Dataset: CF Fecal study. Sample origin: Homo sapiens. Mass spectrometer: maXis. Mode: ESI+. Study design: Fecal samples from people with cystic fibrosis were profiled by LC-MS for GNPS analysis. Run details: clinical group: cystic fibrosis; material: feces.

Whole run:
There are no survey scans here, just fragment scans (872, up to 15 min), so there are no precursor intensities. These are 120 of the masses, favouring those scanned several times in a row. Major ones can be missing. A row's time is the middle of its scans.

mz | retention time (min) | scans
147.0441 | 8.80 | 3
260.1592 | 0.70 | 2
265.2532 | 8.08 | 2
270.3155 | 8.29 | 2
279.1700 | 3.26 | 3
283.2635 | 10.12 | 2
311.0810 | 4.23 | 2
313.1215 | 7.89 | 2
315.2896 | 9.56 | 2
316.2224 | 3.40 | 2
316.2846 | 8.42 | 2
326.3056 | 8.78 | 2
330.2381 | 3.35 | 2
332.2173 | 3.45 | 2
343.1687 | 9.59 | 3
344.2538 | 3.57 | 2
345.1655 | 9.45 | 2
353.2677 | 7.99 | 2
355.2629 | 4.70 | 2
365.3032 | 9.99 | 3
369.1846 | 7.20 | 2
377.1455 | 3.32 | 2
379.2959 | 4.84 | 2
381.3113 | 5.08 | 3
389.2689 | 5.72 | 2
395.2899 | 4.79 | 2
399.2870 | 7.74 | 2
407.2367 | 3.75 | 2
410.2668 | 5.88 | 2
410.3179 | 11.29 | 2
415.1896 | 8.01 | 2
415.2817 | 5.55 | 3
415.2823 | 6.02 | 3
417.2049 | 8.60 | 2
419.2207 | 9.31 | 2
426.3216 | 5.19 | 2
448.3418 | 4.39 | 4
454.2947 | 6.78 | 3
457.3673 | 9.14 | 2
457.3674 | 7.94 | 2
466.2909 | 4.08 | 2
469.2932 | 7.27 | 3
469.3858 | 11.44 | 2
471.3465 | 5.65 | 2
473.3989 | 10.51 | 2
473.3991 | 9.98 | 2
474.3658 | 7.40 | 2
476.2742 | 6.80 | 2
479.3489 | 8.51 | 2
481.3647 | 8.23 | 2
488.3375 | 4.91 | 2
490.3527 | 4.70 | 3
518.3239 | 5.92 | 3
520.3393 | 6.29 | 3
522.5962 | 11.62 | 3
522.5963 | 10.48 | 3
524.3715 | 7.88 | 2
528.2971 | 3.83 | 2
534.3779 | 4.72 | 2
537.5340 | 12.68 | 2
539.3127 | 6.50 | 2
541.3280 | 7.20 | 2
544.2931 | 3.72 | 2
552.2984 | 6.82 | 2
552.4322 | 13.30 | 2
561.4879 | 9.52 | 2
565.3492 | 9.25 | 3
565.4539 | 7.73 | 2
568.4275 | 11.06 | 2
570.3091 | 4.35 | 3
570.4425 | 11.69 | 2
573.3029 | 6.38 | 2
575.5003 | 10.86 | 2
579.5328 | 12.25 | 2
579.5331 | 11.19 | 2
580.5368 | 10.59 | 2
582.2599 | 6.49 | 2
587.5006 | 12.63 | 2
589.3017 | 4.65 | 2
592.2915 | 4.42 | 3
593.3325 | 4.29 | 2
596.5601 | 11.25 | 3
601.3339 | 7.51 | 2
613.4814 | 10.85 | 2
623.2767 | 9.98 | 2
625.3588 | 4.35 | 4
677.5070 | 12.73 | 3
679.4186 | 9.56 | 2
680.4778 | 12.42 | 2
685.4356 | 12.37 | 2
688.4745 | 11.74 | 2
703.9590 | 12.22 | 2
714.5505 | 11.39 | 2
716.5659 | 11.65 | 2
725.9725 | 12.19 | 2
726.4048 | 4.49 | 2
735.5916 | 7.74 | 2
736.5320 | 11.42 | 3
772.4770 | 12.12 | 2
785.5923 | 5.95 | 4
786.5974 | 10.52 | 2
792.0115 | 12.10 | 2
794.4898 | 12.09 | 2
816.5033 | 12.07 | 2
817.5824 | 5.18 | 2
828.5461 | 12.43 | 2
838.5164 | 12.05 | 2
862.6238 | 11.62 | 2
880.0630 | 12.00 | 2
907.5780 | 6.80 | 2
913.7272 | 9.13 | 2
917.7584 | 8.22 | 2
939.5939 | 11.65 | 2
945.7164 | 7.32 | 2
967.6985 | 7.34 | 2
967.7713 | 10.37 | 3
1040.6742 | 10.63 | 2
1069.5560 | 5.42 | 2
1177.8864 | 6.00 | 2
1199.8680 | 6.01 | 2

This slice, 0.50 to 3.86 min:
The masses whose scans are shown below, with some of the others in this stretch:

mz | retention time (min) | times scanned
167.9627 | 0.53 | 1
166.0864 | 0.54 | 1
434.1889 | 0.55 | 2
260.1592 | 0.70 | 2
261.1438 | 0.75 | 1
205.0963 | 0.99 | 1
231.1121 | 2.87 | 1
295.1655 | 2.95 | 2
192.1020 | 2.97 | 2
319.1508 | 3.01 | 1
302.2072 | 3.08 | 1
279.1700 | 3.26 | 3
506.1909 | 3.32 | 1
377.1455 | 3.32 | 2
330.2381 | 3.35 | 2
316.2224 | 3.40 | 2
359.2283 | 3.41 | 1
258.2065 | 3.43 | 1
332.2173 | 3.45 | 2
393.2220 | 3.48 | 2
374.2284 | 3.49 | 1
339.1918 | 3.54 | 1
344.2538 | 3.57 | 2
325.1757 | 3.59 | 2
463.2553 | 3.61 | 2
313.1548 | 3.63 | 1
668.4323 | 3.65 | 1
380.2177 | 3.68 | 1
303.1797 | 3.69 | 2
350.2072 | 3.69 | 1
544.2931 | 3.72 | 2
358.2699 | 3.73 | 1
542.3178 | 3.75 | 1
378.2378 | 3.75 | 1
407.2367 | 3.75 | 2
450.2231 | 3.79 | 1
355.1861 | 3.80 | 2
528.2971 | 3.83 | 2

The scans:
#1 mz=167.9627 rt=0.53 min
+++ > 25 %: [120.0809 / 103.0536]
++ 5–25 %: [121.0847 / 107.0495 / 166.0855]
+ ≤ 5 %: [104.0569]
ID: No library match. Formula: undetermined.

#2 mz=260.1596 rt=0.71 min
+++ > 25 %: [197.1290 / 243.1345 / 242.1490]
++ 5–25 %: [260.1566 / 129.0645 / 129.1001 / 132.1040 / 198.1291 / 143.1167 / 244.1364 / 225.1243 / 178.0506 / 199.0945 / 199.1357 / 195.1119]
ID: C11H22N3O4+; most likely C11H21N3O4 as [M+H]+. No structure assigned. Estimated probability 0.95. Class: Carboxylic acids and derivatives.
Peak assignments: 195.1119 C10H15N2O2+; 197.1290 C10H17N2O2+; 225.1243 C11H17N2O3+; 242.1490 C11H20N3O3+; 243.1345 C11H19N2O4+

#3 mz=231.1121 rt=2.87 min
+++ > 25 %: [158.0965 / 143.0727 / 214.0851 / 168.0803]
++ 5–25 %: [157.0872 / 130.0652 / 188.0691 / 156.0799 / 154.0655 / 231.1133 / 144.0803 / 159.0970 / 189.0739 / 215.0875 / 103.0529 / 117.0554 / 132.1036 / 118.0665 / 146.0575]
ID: Putatively Tetrahydroharman-3-carboxylic acid (C13H14N2O2, [M+H]+): CC1NC(C(=O)O)Cc2c1[nH]c1ccccc21.
Peak assignments: 130.0652 C9H8N+ indolylmethyl (quinolinium); 143.0727 C10H9N+•; 144.0803 C10H10N+; 154.0655 C11H8N+; 156.0799 C11H10N+; 158.0965 C11H12N+; 168.0803 C12H10N+; 214.0851 C13H12NO2+; 231.1133 precursor

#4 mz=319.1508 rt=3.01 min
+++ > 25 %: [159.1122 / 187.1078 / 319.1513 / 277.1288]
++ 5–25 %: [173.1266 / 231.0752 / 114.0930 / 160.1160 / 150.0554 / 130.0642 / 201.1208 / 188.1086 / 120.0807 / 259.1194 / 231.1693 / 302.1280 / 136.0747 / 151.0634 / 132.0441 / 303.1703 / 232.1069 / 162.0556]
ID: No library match. Tentative formulas, best first: C13H23N2O7+, score 0.59. Assuming C13H23N2O7+: fragments: 277.1288 C12H21O7+, 231.1693 C11H23N2O3+, 231.0752 C12H11N2O3+, 187.1078 C8H15N2O3+, 162.0556 C9H8NO2+, 159.1122 C7H15N2O2+, 150.0554 C8H8NO2+, 136.0747 C8H10NO+, 132.0441 C8H6NO+, 130.0642 C9H8N+, 120.0807 C8H10N+. Mass differences fit C5H8O4 to 187.1078.

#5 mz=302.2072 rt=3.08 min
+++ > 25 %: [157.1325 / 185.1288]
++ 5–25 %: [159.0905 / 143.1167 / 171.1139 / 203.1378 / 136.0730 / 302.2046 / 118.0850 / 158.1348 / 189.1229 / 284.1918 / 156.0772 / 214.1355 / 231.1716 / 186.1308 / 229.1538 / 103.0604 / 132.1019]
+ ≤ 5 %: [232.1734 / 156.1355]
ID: C14H28N3O4+; most likely C14H27N3O4 as [M+H]+. No structure assigned. Estimated probability 0.94.
Chance of each structure for C14H27N3O4 [M+H]+: Ala-Leu-Val, CC(C)CC(NC(=O)C(C)N)C(=O)NC(C(=O)O)C(C)C 0.17; Ala-Ile-Val, CCC(C)C(NC(=O)C(C)N)C(=O)NC(C(=O)O)C(C)C 0.09; Ala-Val-Leu, CC(C)CC(NC(=O)C(NC(=O)C(C)N)C(C)C)C(=O)O 0.03; none of these 0.71
Peak assignments: 132.1019 C6H14NO2+; 156.0772 C6H10N3O2+; 157.1325 C8H17N2O+; 185.1288 C9H17N2O2+; 189.1229 C8H17N2O3+; 203.1378 C9H19N2O3+; 229.1538 C11H21N2O3+; 231.1716 C11H23N2O3+; 302.2046 precursor

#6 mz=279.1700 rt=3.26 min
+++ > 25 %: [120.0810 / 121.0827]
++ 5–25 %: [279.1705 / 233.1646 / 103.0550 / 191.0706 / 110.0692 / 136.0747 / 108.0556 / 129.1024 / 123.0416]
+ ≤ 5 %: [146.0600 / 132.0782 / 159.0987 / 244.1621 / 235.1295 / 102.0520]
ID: [M+H]+ of C15H22N2O3; a weak lead is 2-[[(2S)-2-amino-3-phenylpropanoyl]amino]hexanoic acid, CCCCC(NC(=O)C(N)Cc1ccccc1)C(=O)O or something close to it. Estimated probability 0.52.
Peak assignments: 103.0550 C8H7+; 120.0810 C8H10N+; 129.1024 C6H13N2O+; 136.0747 C8H10NO+; 146.0600 C9H8NO+; 191.0706 C11H11O3+; 233.1646 C14H21N2O+; 279.1705 precursor

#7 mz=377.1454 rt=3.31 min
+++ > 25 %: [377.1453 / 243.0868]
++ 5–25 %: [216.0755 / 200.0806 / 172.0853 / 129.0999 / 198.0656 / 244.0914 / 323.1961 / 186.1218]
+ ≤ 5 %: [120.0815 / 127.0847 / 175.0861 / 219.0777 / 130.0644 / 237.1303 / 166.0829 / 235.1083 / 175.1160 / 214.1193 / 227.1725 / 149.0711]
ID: Tentatively Riboflavin, Cc1cc2nc3c(=O)[nH]c(=O)nc-3n(CC(O)C(O)C(O)CO)c2cc1C (C17H20N4O6, [M+H]+). Estimated probability 0.58. Class: Pteridines and derivatives.
Chance of each structure for C17H20N4O6 [M+H]+: Riboflavin, Cc1cc2nc3c(=O)[nH]c(=O)nc-3n(CC(O)C(O)C(O)CO)c2cc1C 0.58; Cc1ccc2c(nc3c(=O)[nH]c(=O)nc-3n2CC(O)C(O)C(O)CO)c1C 0.08; none of these 0.34
Peak assignments: 120.0815 C8H10N+; 130.0644 C9H8N+; 149.0711 C8H9N2O+; 166.0829 C4H12N3O4+; 175.0861 C10H11N2O+; 198.0656 C11H8N3O+; 200.0806 C11H10N3O+; 214.1193 C9H16N3O3+; 216.0755 C11H10N3O2+; 219.0777 C11H11N2O3+; 235.1083 C12H15N2O3+; 377.1453 precursor

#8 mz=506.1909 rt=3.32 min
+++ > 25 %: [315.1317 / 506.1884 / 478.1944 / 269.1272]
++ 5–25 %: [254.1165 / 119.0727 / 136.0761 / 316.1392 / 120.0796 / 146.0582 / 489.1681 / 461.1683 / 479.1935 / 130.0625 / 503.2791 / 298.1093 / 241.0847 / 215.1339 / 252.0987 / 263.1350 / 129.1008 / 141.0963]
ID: C27H28N3O7+; most likely C27H27N3O7 as [M+H]+. No structure assigned. Estimated probability 0.93. Class: Carboxylic acids and derivatives.
Chance of each structure for C27H27N3O7 [M+H]+: NC1Cc2ccc(O)c(c2)Oc2ccc(cc2)CC(C(=O)O)NC(=O)C(Cc2ccc(O)cc2)NC1=O (in silico) 0.14; NC1Cc2ccc(cc2)Oc2cc(ccc2O)CC(C(=O)O)N=C(O)C(Cc2ccc(O)cc2)N=C1O (in silico) 0.03; none of these 0.83
Peak assignments: 119.0727 C8H9N+•; 136.0761 C8H10NO+; 252.0987 C11H14N3O4+; 254.1165 C16H16NO2+; 269.1272 C16H17N2O2+; 315.1317 C14H21NO7+•; 461.1683 C26H25N2O6+; 478.1944 C26H28N3O6+; 489.1681 C27H25N2O7+; 506.1884 precursor

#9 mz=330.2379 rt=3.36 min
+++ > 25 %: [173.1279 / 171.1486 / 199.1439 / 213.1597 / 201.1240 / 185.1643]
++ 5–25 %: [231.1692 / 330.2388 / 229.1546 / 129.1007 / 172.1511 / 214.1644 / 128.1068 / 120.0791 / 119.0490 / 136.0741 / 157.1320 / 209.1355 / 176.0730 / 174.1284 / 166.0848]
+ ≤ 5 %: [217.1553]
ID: C16H32N3O4+; most likely C16H31N3O4 as [M+H]+. No structure assigned. Estimated probability 0.95.
Chance of each structure for C16H31N3O4 [M+H]+: Val-Val-Ile, CCC(C)C(NC(=O)C(NC(=O)C(N)C(C)C)C(C)C)C(=O)O 0.16; Val-Val-Leu, CC(C)CC(NC(=O)C(NC(=O)C(N)C(C)C)C(C)C)C(=O)O 0.12; none of these 0.72
Peak assignments: 119.0490 C8H7O+; 128.1068 C7H14NO+; 171.1486 C9H19N2O+; 173.1279 C8H17N2O2+; 185.1643 C10H21N2O+; 199.1439 C10H19N2O2+; 201.1240 C9H17N2O3+; 213.1597 C11H21N2O2+; 217.1553 C10H21N2O3+; 229.1546 C11H21N2O3+; 231.1692 C11H23N2O3+; 330.2388 precursor

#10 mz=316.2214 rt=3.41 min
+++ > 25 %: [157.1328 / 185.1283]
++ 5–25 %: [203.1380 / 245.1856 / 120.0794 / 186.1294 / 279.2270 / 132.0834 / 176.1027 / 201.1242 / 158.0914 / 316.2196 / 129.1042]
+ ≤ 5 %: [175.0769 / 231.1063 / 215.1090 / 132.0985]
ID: C15H30N3O4+; most likely C15H29N3O4 as [M+H]+. No structure assigned. Estimated probability 0.97.
Chance of each structure for C15H29N3O4 [M+H]+: Leu-Ala-Leu, CC(C)CC(N)C(=O)NC(C)C(=O)NC(CC(C)C)C(=O)O 0.06; Ala-Ile-Ile, CCC(C)C(NC(=O)C(NC(=O)C(C)N)C(C)CC)C(=O)O 0.03; Ala-Leu-Ile, CCC(C)C(NC(=O)C(CC(C)C)NC(=O)C(C)N)C(=O)O 0.03; none of these 0.88
Peak assignments: 157.1328 C8H17N2O+; 158.0914 C6H12N3O2+; 176.1027 C6H14N3O3+; 185.1283 C9H17N2O2+; 201.1242 C9H17N2O3+; 203.1380 C9H19N2O3+; 245.1856 C12H25N2O3+; 316.2196 precursor

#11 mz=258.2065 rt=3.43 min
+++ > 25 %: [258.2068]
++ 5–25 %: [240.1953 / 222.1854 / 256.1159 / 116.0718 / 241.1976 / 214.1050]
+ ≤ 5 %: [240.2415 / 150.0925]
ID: Best ion formula, uncertain: C14H28NO3+.

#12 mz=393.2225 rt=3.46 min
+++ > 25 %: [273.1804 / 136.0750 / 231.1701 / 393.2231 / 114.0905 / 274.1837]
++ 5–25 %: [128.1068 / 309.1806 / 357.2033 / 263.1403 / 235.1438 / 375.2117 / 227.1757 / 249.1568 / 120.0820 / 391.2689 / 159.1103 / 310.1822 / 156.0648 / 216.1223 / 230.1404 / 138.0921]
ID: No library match. Tentative formulas, best first: C17H33N2O8+, score 0.49. Mass differences fit C6H10O5 to 231.1701. Fragments with one fitting formula: 138.0921 C8H12NO+.

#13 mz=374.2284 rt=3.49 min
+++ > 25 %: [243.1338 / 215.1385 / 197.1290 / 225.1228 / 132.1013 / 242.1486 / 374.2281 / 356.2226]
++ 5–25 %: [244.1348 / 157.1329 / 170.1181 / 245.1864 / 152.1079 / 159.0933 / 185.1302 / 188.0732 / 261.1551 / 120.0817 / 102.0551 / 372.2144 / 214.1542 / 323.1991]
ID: Ion formula C17H32N3O6+; adduct and structure open. Estimated probability 0.93.
Chance of each structure for C17H31N3O6 [M+H]+: CC(C)CC(NC(=O)C(CC(C)C)NC(=O)CCC(N)C(=O)O)C(=O)O 0.16; Glu-Ile-Leu, CCC(C)C(NC(=O)C(N)CCC(=O)O)C(=O)NC(CC(C)C)C(=O)O 0.09; Glu-Leu-Ile, CCC(C)C(NC(=O)C(CC(C)C)NC(=O)C(N)CCC(=O)O)C(=O)O 0.05; none of these 0.70
Peak assignments: 102.0551 C4H8NO2+; 120.0817 C8H10N+; 132.1013 C6H14NO2+; 152.1079 C9H14NO+; 157.1329 C8H17N2O+; 170.1181 C9H16NO2+; 197.1290 C10H17N2O2+; 214.1542 C10H20N3O2+; 215.1385 C10H19N2O3+; 225.1228 C11H17N2O3+; 242.1486 C11H20N3O3+; 243.1338 C11H19N2O4+; 245.1864 C12H25N2O3+; 374.2281 precursor

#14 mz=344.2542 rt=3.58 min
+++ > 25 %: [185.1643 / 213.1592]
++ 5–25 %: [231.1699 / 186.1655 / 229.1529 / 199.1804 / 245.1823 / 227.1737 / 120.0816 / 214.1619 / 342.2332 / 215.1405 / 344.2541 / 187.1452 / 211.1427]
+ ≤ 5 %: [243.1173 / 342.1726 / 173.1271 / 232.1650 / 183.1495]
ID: [M+H]+ of C17H33N3O4; a weak lead is Ile-Val-Leu, CCC(C)C(N)C(=O)NC(C(=O)NC(CC(C)C)C(=O)O)C(C)C or something close to it. Estimated probability 0.50.
Peak assignments: 120.0816 C8H10N+; 183.1495 C10H19N2O+; 185.1643 C10H21N2O+; 187.1452 C9H19N2O2+; 199.1804 C11H23N2O+; 213.1592 C11H21N2O2+; 231.1699 C11H23N2O3+; 232.1650 C10H22N3O3+; 344.2541 precursor

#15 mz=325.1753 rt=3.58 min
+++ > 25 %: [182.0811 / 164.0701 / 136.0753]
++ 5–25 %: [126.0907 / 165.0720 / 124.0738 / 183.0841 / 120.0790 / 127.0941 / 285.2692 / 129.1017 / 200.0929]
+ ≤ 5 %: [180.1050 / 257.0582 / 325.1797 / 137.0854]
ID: Best ion formula, uncertain: C16H25N2O5+. The call may need more than this one scan. Estimated probability 0.65.
Peak assignments: 126.0907 C7H12NO+; 129.1017 C6H13N2O+; 136.0753 C8H10NO+; 164.0701 C9H10NO2+; 182.0811 C9H12NO3+; 200.0929 C9H14NO4+

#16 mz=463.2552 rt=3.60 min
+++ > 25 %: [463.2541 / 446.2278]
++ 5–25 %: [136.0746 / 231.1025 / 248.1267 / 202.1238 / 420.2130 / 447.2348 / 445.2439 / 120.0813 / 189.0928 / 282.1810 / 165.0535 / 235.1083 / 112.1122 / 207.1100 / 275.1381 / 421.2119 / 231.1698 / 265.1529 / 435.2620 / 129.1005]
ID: C23H35N4O6+; most likely C23H34N4O6 as [M+H]+. No structure assigned. Estimated probability 0.75.
Peak assignments: 112.1122 C7H14N+; 120.0813 C8H10N+; 136.0746 C6H8N4+•; 165.0535 C7H7N3O2+•; 231.1025 C14H15O3+; 231.1698 C11H23N2O3+; 235.1083 C12H15N2O3+; 275.1381 C15H19N2O3+; 282.1810 C14H24N3O3+; 420.2130 C21H30N3O6+; 435.2620 C22H35N4O5+; 445.2439 C23H33N4O5+; 446.2278 C23H32N3O6+; 447.2348 C23H33N3O6+•; 463.2541 precursor

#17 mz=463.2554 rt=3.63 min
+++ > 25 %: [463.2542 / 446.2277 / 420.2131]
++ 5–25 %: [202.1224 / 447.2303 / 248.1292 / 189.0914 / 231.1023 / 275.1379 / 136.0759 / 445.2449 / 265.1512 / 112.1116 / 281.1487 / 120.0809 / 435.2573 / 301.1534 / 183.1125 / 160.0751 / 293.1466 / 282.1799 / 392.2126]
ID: C23H35N4O6+; most likely C23H34N4O6 as [M+H]+. No structure assigned. Estimated probability 0.77.
Peak assignments: 112.1116 C7H14N+; 120.0809 C8H10N+; 136.0759 C8H10NO+; 160.0751 C10H10NO+; 183.1125 C9H15N2O2+; 189.0914 C12H13O2+; 202.1224 C13H16NO+; 231.1023 C14H15O3+; 248.1292 C14H18NO3+; 265.1512 C9H21N4O5+; 275.1379 C15H19N2O3+; 281.1487 C14H21N2O4+; 282.1799 C14H24N3O3+; 293.1466 C10H21N4O6+; 301.1534 C17H21N2O3+; 420.2131 C21H30N3O6+; 445.2449 C23H33N4O5+; 446.2277 C23H32N3O6+; 463.2542 precursor

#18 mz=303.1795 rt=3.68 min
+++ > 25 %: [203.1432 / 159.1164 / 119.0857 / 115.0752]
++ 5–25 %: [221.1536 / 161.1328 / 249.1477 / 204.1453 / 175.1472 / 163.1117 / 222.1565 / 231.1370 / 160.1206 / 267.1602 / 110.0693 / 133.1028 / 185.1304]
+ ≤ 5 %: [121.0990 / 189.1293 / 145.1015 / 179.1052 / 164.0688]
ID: C15H27O6+; most likely C15H26O6 as [M+H]+. No structure assigned. Estimated probability 0.71.
Peak assignments: 115.0752 C6H11O2+; 119.0857 C9H11+; 145.1015 C11H13+; 159.1164 C12H15+; 161.1328 C12H17+; 163.1117 C11H15O+; 175.1472 C13H19+; 203.1432 C14H19O+; 221.1536 C14H21O2+; 231.1370 C15H19O2+; 249.1477 C15H21O3+; 267.1602 C15H23O4+

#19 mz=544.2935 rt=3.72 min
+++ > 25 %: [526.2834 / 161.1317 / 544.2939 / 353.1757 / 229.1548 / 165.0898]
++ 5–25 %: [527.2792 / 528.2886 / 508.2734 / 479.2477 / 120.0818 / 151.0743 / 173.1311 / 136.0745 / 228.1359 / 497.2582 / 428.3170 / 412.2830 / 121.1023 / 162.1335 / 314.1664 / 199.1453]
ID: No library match. Formula: undetermined. Mass differences fit H2O to 526.2834, 2 H2O to 508.2734. Fragments with one fitting formula: 161.1317 C12H17+.

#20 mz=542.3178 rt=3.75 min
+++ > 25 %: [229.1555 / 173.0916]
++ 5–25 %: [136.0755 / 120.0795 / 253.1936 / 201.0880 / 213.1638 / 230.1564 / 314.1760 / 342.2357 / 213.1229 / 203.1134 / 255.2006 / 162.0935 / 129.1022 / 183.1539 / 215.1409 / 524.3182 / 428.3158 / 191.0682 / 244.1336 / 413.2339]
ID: C25H44N5O8+; most likely C25H43N5O8 as [M+H]+. No structure assigned. This scan alone may not settle the call. Estimated probability 0.91.
Peak assignments: 129.1022 C6H13N2O+; 136.0755 C8H10NO+; 173.0916 C7H13N2O3+; 201.0880 C8H13N2O4+; 203.1134 C7H15N4O3+; 213.1229 C10H17N2O3+; 213.1638 C16H21+; 229.1555 C11H21N2O3+; 244.1336 C15H18NO2+; 253.1936 C19H25+; 342.2357 C12H32N5O6+

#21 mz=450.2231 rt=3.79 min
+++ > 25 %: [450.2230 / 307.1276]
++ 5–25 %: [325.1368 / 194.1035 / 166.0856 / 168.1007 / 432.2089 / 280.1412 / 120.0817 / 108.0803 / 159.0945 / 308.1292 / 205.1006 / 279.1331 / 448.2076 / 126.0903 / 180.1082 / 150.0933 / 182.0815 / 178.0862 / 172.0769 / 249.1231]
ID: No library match. Formula: undetermined. Fragments with one fitting formula: 108.0803 C7H10N+.

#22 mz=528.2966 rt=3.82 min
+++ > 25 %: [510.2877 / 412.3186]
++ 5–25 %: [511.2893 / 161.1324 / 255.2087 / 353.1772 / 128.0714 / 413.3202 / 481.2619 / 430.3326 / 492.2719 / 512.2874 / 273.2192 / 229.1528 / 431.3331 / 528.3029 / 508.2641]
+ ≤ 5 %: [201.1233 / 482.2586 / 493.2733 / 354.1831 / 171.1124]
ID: C27H46NO7S+; most likely C27H45NO7S as [M+H]+. No structure assigned. Estimated probability 0.91.
Peak assignments: 128.0714 C6H10NO2+; 161.1324 C12H17+; 353.1772 C19H29O4S+; 430.3326 C27H44NO3+; 481.2619 C26H41O6S+; 482.2586 C25H40NO6S+; 510.2877 C27H44NO6S+; 528.3029 precursor

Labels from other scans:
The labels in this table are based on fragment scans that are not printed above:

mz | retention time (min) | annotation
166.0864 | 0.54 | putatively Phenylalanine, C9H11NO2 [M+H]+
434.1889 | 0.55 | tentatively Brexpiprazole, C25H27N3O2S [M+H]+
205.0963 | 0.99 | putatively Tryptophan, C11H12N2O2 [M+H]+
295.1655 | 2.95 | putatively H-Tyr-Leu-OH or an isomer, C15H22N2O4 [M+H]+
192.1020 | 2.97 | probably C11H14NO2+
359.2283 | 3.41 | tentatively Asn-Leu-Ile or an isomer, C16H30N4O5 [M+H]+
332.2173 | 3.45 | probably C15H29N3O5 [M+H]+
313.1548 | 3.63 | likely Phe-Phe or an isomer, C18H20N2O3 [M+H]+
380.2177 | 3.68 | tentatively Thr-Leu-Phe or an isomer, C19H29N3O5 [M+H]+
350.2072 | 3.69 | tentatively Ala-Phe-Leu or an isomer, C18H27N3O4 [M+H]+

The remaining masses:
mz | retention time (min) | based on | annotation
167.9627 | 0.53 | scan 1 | unlabelled
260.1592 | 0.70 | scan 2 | probably C11H21N3O4 [M+H]+
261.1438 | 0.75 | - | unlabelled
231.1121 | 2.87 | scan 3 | putatively Tetrahydroharman-3-carboxylic acid, C13H14N2O2 [M+H]+
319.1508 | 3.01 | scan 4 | unlabelled
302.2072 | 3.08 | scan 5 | probably C14H27N3O4 [M+H]+
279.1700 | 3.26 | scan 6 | tentatively 2-[[(2S)-2-amino-3-phenylpropanoyl]amino]hexanoic acid or an isomer, C15H22N2O3 [M+H]+
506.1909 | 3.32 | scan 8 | probably C27H27N3O7 [M+H]+
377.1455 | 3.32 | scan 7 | tentatively Riboflavin, C17H20N4O6 [M+H]+
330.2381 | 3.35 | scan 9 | probably C16H31N3O4 [M+H]+
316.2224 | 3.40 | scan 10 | probably C15H29N3O4 [M+H]+
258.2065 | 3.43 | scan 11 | tentatively C14H28NO3+
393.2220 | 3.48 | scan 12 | unlabelled
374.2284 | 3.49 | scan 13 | C17H32N3O6+
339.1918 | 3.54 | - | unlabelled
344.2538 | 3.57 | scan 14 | tentatively Ile-Val-Leu or an isomer, C17H33N3O4 [M+H]+
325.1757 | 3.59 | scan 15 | tentatively C16H25N2O5+
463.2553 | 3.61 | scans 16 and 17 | probably C23H34N4O6 [M+H]+
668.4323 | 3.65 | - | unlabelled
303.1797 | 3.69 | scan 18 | probably C15H26O6 [M+H]+
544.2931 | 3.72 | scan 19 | unlabelled
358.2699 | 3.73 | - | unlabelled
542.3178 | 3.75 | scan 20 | probably C25H43N5O8 [M+H]+
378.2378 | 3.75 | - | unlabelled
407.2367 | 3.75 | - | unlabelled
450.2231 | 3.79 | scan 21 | unlabelled
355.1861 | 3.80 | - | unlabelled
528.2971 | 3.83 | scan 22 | probably C27H45NO7S [M+H]+